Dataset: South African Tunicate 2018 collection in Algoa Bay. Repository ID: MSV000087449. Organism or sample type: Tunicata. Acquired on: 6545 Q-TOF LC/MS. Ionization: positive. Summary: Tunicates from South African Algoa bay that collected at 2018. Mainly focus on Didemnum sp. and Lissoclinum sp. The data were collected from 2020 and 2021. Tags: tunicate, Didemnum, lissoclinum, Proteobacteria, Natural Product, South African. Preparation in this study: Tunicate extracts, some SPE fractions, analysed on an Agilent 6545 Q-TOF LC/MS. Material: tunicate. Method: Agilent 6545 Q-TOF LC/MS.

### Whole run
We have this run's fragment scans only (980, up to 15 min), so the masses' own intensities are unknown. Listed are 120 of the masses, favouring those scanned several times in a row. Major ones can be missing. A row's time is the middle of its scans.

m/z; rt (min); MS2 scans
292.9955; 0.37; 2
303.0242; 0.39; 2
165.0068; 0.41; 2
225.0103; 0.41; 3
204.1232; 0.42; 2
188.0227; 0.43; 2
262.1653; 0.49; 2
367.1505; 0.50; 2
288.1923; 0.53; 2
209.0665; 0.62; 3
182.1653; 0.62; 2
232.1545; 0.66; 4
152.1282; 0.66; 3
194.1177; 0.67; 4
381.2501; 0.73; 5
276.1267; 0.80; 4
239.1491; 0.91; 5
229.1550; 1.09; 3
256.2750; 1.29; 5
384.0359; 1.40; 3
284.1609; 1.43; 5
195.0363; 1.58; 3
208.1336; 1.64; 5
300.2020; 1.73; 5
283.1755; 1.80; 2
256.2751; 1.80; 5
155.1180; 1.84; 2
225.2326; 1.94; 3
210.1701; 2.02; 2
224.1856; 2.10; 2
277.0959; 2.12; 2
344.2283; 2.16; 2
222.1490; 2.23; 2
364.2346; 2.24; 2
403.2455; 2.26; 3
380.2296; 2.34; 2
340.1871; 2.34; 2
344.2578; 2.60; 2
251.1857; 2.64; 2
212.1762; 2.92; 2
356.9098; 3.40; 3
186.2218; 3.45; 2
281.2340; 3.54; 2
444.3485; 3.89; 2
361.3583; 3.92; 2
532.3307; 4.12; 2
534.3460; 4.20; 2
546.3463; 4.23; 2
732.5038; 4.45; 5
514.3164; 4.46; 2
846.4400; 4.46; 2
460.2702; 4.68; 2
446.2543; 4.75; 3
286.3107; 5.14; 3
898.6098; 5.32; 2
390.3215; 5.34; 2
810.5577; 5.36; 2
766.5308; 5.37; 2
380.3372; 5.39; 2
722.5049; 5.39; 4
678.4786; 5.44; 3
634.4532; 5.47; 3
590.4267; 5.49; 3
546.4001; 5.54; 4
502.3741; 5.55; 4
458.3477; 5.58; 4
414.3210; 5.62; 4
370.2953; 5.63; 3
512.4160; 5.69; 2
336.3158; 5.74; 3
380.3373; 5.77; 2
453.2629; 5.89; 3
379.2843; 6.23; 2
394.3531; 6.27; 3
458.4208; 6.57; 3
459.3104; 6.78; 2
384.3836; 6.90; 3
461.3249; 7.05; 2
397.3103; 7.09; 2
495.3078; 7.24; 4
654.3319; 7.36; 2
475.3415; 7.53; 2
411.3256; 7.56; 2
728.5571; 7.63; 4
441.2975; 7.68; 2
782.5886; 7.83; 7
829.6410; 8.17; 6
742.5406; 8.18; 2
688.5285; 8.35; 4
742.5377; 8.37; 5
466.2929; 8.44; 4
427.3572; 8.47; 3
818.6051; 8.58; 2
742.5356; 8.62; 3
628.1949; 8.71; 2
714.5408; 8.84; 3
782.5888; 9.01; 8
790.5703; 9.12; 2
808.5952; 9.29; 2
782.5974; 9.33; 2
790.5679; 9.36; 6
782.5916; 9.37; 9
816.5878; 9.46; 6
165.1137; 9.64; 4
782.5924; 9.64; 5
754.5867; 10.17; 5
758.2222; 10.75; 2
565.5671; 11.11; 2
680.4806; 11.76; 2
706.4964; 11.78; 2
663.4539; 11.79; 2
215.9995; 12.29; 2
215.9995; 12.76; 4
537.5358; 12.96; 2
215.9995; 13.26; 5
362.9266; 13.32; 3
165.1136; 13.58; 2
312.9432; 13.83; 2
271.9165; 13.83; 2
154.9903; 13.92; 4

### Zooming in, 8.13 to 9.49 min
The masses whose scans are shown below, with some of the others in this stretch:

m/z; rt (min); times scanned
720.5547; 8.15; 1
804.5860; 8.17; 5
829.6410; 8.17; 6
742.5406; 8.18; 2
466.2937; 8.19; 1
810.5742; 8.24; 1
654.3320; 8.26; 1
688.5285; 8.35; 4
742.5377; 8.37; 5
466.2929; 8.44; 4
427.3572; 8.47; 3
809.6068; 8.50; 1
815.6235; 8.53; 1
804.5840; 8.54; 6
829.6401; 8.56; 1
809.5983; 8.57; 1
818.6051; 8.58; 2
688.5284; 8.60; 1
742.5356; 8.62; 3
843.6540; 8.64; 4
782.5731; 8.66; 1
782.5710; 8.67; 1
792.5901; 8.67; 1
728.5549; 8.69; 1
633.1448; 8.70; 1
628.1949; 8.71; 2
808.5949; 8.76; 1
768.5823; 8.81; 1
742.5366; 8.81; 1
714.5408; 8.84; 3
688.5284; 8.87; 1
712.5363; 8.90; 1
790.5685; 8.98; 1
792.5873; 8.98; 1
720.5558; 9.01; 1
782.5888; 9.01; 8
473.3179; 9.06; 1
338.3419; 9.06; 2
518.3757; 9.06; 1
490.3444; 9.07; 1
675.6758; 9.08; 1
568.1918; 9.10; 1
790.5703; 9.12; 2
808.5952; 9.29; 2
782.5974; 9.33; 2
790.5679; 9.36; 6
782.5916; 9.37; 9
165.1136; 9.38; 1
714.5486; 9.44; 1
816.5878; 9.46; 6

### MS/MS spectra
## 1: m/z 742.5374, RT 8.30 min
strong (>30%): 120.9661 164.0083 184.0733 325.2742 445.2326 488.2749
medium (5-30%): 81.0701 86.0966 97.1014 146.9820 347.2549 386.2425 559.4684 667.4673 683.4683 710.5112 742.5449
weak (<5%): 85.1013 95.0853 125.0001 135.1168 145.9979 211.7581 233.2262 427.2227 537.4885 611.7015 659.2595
Best ion formula, uncertain: C39H78NNaO8P+. Class: Glycerophospholipids.
Assigned peaks:
  81.0701 = C6H9+
  85.1013 = C6H13+
  86.0966 = C5H12N+
  95.0853 = C7H11+
  97.1014 = C7H13+
  145.9979 = C2H6NNaO3P+
  146.9820 = C2H5NaO4P+
  164.0083 = C2H8NNaO4P+
  233.2262 = C17H29+
  325.2742 = C20H37O3+
  347.2549 = C20H36NaO3+
  386.2425 = C18H38NNaO4P+
  427.2227 = C20H37NaO6P+
  445.2326 = C20H39NaO7P+
  488.2749 = C22H44NNaO7P+
  559.4684 = C34H64NaO4+
  667.4673 = C36H69NaO7P+ loss of C3H9NO
  710.5112 = C38H74NNaO7P+ loss of CH4O

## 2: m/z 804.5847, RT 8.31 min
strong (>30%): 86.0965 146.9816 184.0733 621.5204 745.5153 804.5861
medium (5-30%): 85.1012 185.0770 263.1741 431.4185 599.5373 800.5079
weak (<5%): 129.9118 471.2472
Small ions: 86.0965 C5H12N+, 85.1012 C6H13+.

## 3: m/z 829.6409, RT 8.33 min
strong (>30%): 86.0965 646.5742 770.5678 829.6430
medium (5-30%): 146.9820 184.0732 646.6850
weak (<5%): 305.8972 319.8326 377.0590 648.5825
Composition C44H91N2NaO8P+; not identified further. Class: Sphingolipids.
Assigned peaks:
  86.0965 = C5H12N+
  146.9820 = C2H5NaO4P+
  770.5678 = C41H82NNaO8P+ loss of C3H9N
  829.6430 = precursor

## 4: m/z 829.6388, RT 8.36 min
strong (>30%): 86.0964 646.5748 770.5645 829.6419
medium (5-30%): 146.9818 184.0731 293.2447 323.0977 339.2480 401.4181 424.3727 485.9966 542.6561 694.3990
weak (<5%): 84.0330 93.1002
Composition C44H91N2NaO8P+; not identified further. Class: Sphingolipids.
Assigned peaks:
  86.0964 = C5H12N+
  146.9818 = C2H5NaO4P+
  770.5645 = C41H82NNaO8P+ loss of C3H9N
  829.6419 = precursor

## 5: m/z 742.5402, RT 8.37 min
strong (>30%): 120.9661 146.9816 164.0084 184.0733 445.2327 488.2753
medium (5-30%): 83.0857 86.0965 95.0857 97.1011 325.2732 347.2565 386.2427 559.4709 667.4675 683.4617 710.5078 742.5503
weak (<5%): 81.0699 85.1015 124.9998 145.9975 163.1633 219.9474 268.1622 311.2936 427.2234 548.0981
Best ion formula, uncertain: C39H78NNaO8P+. Class: Glycerophospholipids.
Assigned peaks:
  81.0699 = C6H9+
  83.0857 = C6H11+
  86.0965 = C5H12N+
  95.0857 = C7H11+
  97.1011 = C7H13+
  146.9816 = C2H5NaO4P+
  164.0084 = C2H8NNaO4P+
  311.2936 = C20H39O2+
  386.2427 = C18H38NNaO4P+
  445.2327 = C20H39NaO7P+
  488.2753 = C22H44NNaO7P+
  667.4675 = C36H69NaO7P+ loss of C3H9NO
  683.4617 = C36H69NaO8P+ loss of C3H9N
  710.5078 = C38H74NNaO7P+ loss of CH4O

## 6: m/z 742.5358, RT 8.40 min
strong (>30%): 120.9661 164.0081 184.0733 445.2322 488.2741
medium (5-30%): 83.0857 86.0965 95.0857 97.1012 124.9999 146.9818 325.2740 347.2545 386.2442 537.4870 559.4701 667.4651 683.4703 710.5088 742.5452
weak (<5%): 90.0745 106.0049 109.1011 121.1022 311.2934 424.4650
Best ion formula, uncertain: C39H78NNaO8P+. Class: Glycerophospholipids.
Assigned peaks:
  83.0857 = C6H11+
  86.0965 = C5H12N+
  95.0857 = C7H11+
  97.1012 = C7H13+
  146.9818 = C2H5NaO4P+
  164.0081 = C2H8NNaO4P+
  311.2934 = C20H39O2+
  325.2740 = C20H37O3+
  347.2545 = C20H36NaO3+
  445.2322 = C20H39NaO7P+
  488.2741 = C22H44NNaO7P+
  667.4651 = C36H69NaO7P+ loss of C3H9NO
  710.5088 = C38H74NNaO7P+ loss of CH4O

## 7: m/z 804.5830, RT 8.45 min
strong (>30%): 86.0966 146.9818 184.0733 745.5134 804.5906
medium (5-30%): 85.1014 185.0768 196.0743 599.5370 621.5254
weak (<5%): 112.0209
Small ions: 86.0966 C5H12N+, 85.1014 C6H13+.

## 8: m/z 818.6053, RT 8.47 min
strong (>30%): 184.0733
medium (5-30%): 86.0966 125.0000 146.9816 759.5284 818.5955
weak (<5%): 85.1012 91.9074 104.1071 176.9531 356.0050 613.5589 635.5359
Ion C48H85NO7P+, likely [M+H]+ of C48H84NO7P; structure open. Class: Glycerophospholipids.
Assigned peaks:
  86.0966 = C5H12N+
  125.0000 = C2H6O4P+
  184.0733 = C5H15NO4P+
  759.5284 = C45H76O7P+ loss of C3H9N

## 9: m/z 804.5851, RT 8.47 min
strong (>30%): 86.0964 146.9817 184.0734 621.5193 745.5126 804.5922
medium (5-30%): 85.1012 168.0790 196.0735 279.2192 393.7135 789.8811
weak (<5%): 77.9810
Precursor loses C3H9N to 745.5126. Small ions: 86.0964 C5H12N+, 85.1012 C6H13+.

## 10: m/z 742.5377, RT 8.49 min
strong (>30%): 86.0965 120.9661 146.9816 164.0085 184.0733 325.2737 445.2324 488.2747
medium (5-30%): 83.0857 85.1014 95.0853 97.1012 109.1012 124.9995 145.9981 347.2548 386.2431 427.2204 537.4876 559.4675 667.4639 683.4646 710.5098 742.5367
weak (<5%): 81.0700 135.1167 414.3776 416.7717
Best ion formula, uncertain: C39H78NNaO8P+. Class: Glycerophospholipids.
Assigned peaks:
  81.0700 = C6H9+
  83.0857 = C6H11+
  85.1014 = C6H13+
  86.0965 = C5H12N+
  95.0853 = C7H11+
  97.1012 = C7H13+
  109.1012 = C8H13+
  135.1167 = C10H15+
  145.9981 = C2H6NNaO3P+
  146.9816 = C2H5NaO4P+
  164.0085 = C2H8NNaO4P+
  325.2737 = C20H37O3+
  347.2548 = C20H36NaO3+
  427.2204 = C20H37NaO6P+
  445.2324 = C20H39NaO7P+
  488.2747 = C22H44NNaO7P+
  667.4639 = C36H69NaO7P+ loss of C3H9NO
  683.4646 = C36H69NaO8P+ loss of C3H9N
  710.5098 = C38H74NNaO7P+ loss of CH4O
  742.5367 = precursor

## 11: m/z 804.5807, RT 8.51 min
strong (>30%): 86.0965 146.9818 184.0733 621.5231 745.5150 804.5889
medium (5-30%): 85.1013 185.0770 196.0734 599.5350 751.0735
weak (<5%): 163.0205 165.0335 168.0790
Small ions: 86.0965 C5H12N+, 85.1013 C6H13+.

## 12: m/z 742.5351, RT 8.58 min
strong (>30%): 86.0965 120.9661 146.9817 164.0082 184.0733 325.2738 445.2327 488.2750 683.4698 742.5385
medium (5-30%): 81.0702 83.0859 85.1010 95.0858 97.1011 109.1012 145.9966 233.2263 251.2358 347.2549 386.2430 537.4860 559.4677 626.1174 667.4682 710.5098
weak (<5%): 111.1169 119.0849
Best ion formula, uncertain: C39H78NNaO8P+. Class: Glycerophospholipids.
Assigned peaks:
  81.0702 = C6H9+
  83.0859 = C6H11+
  85.1010 = C6H13+
  86.0965 = C5H12N+
  95.0858 = C7H11+
  97.1011 = C7H13+
  109.1012 = C8H13+
  111.1169 = C8H15+
  119.0849 = C9H11+
  146.9817 = C2H5NaO4P+
  164.0082 = C2H8NNaO4P+
  233.2263 = C17H29+
  325.2738 = C20H37O3+
  347.2549 = C20H36NaO3+
  445.2327 = C20H39NaO7P+
  488.2750 = C22H44NNaO7P+
  559.4677 = C34H64NaO4+
  667.4682 = C36H69NaO7P+ loss of C3H9NO
  710.5098 = C38H74NNaO7P+ loss of CH4O
  742.5385 = precursor

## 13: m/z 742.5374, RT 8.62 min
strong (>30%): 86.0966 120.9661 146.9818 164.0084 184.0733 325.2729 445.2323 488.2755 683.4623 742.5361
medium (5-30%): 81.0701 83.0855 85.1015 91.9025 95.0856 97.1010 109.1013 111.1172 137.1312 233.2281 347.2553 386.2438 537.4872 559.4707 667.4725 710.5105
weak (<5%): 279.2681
Best ion formula, uncertain: C39H78NNaO8P+. Class: Glycerophospholipids.
Assigned peaks:
  81.0701 = C6H9+
  83.0855 = C6H11+
  85.1015 = C6H13+
  86.0966 = C5H12N+
  95.0856 = C7H11+
  97.1010 = C7H13+
  109.1013 = C8H13+
  111.1172 = C8H15+
  146.9818 = C2H5NaO4P+
  164.0084 = C2H8NNaO4P+
  279.2681 = C19H35O+
  347.2553 = C20H36NaO3+
  445.2323 = C20H39NaO7P+
  488.2755 = C22H44NNaO7P+
  683.4623 = C36H69NaO8P+ loss of C3H9N
  710.5105 = C38H74NNaO7P+ loss of CH4O
  742.5361 = precursor

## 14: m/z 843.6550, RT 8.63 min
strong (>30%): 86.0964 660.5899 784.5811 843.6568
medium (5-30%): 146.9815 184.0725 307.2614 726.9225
Best ion formula, uncertain: C45H93N2NaO8P+. This spectrum alone may not be enough to confirm it.
Assigned peaks:
  86.0964 = C5H12N+
  146.9815 = C2H5NaO4P+
  784.5811 = C42H84NNaO8P+ loss of C3H9N
  843.6568 = precursor

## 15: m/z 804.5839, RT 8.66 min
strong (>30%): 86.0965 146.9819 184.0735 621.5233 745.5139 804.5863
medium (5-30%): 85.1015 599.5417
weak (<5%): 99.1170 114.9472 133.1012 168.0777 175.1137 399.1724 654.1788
Small ions: 86.0965 C5H12N+, 85.1015 C6H13+.

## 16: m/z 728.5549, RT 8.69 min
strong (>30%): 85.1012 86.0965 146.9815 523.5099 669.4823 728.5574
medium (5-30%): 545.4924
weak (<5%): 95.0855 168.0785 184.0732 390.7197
Best ion formula, uncertain: C39H80NNaO7P+. Class: Glycerophospholipids.
Assigned peaks:
  85.1012 = C6H13+
  86.0965 = C5H12N+
  95.0855 = C7H11+
  146.9815 = C2H5NaO4P+
  523.5099 = C34H67O3+
  669.4823 = C36H71NaO7P+ loss of C3H9N
  728.5574 = precursor

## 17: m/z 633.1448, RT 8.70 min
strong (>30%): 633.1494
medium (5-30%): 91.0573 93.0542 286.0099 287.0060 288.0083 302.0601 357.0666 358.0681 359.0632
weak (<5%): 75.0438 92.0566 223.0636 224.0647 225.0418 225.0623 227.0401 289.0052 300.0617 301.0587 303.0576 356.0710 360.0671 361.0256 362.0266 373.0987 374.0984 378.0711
Small ions: 93.0542 C3H9O3+, 75.0438 C3H7O2+.

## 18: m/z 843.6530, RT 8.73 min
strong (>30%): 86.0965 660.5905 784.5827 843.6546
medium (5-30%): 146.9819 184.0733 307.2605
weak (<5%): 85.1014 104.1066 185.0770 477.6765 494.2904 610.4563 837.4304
Precursor loses C3H9N to 784.5827. Small ions: 86.0965 C5H12N+.

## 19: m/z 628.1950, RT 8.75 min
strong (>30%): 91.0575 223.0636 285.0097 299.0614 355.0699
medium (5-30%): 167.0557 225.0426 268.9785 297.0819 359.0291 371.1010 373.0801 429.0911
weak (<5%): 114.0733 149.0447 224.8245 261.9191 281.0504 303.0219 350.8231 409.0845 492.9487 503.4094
Likely siloxane background ion.

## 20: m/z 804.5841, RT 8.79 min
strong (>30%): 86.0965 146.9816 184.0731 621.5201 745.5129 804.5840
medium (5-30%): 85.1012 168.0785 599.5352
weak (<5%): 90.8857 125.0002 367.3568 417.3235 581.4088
Precursor loses C3H9N to 745.5129. Small ions: 86.0965 C5H12N+, 85.1012 C6H13+.

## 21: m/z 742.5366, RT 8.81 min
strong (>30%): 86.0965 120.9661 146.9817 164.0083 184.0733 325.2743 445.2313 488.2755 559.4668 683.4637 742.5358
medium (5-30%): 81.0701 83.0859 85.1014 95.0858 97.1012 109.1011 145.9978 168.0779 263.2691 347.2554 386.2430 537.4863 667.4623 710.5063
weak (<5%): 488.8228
A weak lead: PC 31:0, C39H78NO8P, [M+Na]+.
Assigned peaks:
  81.0701 = C6H9+
  83.0859 = C6H11+
  85.1014 = C6H13+
  86.0965 = C5H12N+
  95.0858 = C7H11+
  97.1012 = C7H13+
  109.1011 = C8H13+
  145.9978 = C2H6NNaO3P+
  146.9817 = C2H5NaO4P+
  164.0083 = C2H8NNaO4P+
  325.2743 = C20H37O3+
  347.2554 = C20H36NaO3+
  445.2313 = C20H39NaO7P+
  488.2755 = C22H44NNaO7P+
  683.4637 = C36H69NaO8P+ loss of C3H9N
  710.5063 = C38H74NNaO7P+ loss of CH4O
  742.5358 = precursor

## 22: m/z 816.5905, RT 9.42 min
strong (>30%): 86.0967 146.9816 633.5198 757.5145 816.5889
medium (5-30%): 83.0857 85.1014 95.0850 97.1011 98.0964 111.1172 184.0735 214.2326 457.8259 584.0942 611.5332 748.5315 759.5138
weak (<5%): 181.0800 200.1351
Ion C46H84NNaO7P+, likely [M+Na]+ of C46H84NO7P; structure open. Class: Glycerophospholipids.
Assigned peaks:
  83.0857 = C6H11+
  85.1014 = C6H13+
  86.0967 = C5H12N+
  95.0850 = C7H11+
  97.1011 = C7H13+
  98.0964 = C6H12N+
  111.1172 = C8H15+
  146.9816 = C2H5NaO4P+
  757.5145 = C43H75NaO7P+ loss of C3H9N
  816.5889 = precursor

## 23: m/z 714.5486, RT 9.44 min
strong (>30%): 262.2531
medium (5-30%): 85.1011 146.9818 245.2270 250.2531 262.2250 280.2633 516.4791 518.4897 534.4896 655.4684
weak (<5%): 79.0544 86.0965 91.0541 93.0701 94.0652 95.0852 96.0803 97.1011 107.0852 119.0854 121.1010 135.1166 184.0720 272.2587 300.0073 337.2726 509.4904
A weak lead: HexCer 34:2;O3, C40H75NO9, [M+H]+.
Assigned peaks:
  85.1011 = C6H13+
  94.0652 = C6H8N+
  95.0852 = C7H11+
  245.2270 = C18H29+
  250.2531 = C17H32N+
  262.2531 = C18H32N+
  280.2633 = C18H34NO+
  337.2726 = C21H37O3+
  516.4791 = C34H62NO2+
  534.4896 = C34H64NO3+

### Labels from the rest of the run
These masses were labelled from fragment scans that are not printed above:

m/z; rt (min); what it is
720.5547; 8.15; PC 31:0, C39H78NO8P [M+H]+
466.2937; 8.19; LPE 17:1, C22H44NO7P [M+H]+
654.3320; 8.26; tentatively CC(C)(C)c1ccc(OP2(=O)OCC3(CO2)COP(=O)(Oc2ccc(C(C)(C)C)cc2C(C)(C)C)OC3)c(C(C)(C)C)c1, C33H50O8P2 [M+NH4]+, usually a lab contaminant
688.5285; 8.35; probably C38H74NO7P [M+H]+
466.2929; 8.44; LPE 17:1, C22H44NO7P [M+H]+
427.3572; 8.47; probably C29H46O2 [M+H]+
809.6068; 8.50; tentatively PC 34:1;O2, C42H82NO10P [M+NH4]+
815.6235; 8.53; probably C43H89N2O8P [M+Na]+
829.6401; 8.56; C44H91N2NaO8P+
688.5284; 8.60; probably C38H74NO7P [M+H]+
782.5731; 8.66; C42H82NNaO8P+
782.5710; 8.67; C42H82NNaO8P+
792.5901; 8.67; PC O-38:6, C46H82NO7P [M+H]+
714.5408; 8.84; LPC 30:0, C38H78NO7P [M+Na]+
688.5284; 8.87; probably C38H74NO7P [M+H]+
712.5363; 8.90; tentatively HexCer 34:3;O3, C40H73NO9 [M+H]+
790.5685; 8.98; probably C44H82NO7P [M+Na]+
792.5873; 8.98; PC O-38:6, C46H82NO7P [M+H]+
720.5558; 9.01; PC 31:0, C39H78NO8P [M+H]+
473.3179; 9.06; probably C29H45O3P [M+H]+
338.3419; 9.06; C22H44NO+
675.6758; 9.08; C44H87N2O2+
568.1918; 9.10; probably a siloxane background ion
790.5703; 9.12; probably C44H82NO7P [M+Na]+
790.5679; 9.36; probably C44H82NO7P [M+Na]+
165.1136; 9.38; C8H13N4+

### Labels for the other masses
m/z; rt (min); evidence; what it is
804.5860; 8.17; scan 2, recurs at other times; no label (perhaps background, or a peak's tail)
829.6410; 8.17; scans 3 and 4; C44H91N2NaO8P+
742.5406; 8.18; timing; probably [M+Na]+ of the molecule that gives 720.5547 (PC 31:0)
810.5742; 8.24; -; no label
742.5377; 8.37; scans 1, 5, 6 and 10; tentatively C39H78NNaO8P+
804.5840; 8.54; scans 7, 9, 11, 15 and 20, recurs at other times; no label (perhaps background, or a peak's tail)
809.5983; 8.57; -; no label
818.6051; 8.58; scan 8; probably C48H84NO7P [M+H]+
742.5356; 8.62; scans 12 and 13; tentatively C39H78NNaO8P+
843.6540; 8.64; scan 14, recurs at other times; tentatively C45H93N2NaO8P+ (perhaps background, or a peak's tail)
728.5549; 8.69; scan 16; tentatively C39H80NNaO7P+
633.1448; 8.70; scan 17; no label
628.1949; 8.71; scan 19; probably a siloxane background ion
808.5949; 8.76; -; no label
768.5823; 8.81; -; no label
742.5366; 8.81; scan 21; tentatively PC 31:0, C39H78NO8P [M+Na]+
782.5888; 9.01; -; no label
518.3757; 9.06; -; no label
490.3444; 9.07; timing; probably [M+NH4]+ of the molecule that gives 473.3179 (C29H45O3P)
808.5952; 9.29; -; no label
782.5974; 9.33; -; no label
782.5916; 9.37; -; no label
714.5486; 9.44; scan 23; tentatively HexCer 34:2;O3, C40H75NO9 [M+H]+
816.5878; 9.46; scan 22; probably C46H84NO7P [M+Na]+

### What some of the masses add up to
- At 8.15 min, 2 masses probably come from one molecule, PC 31:0 (C39H78NO8P): 720.5547 [M+H]+ and 742.5406 [M+Na]+.
- At 9.06 min, 2 masses probably come from one molecule, C29H45O3P: 473.3179 [M+H]+ and 490.3444 [M+NH4]+.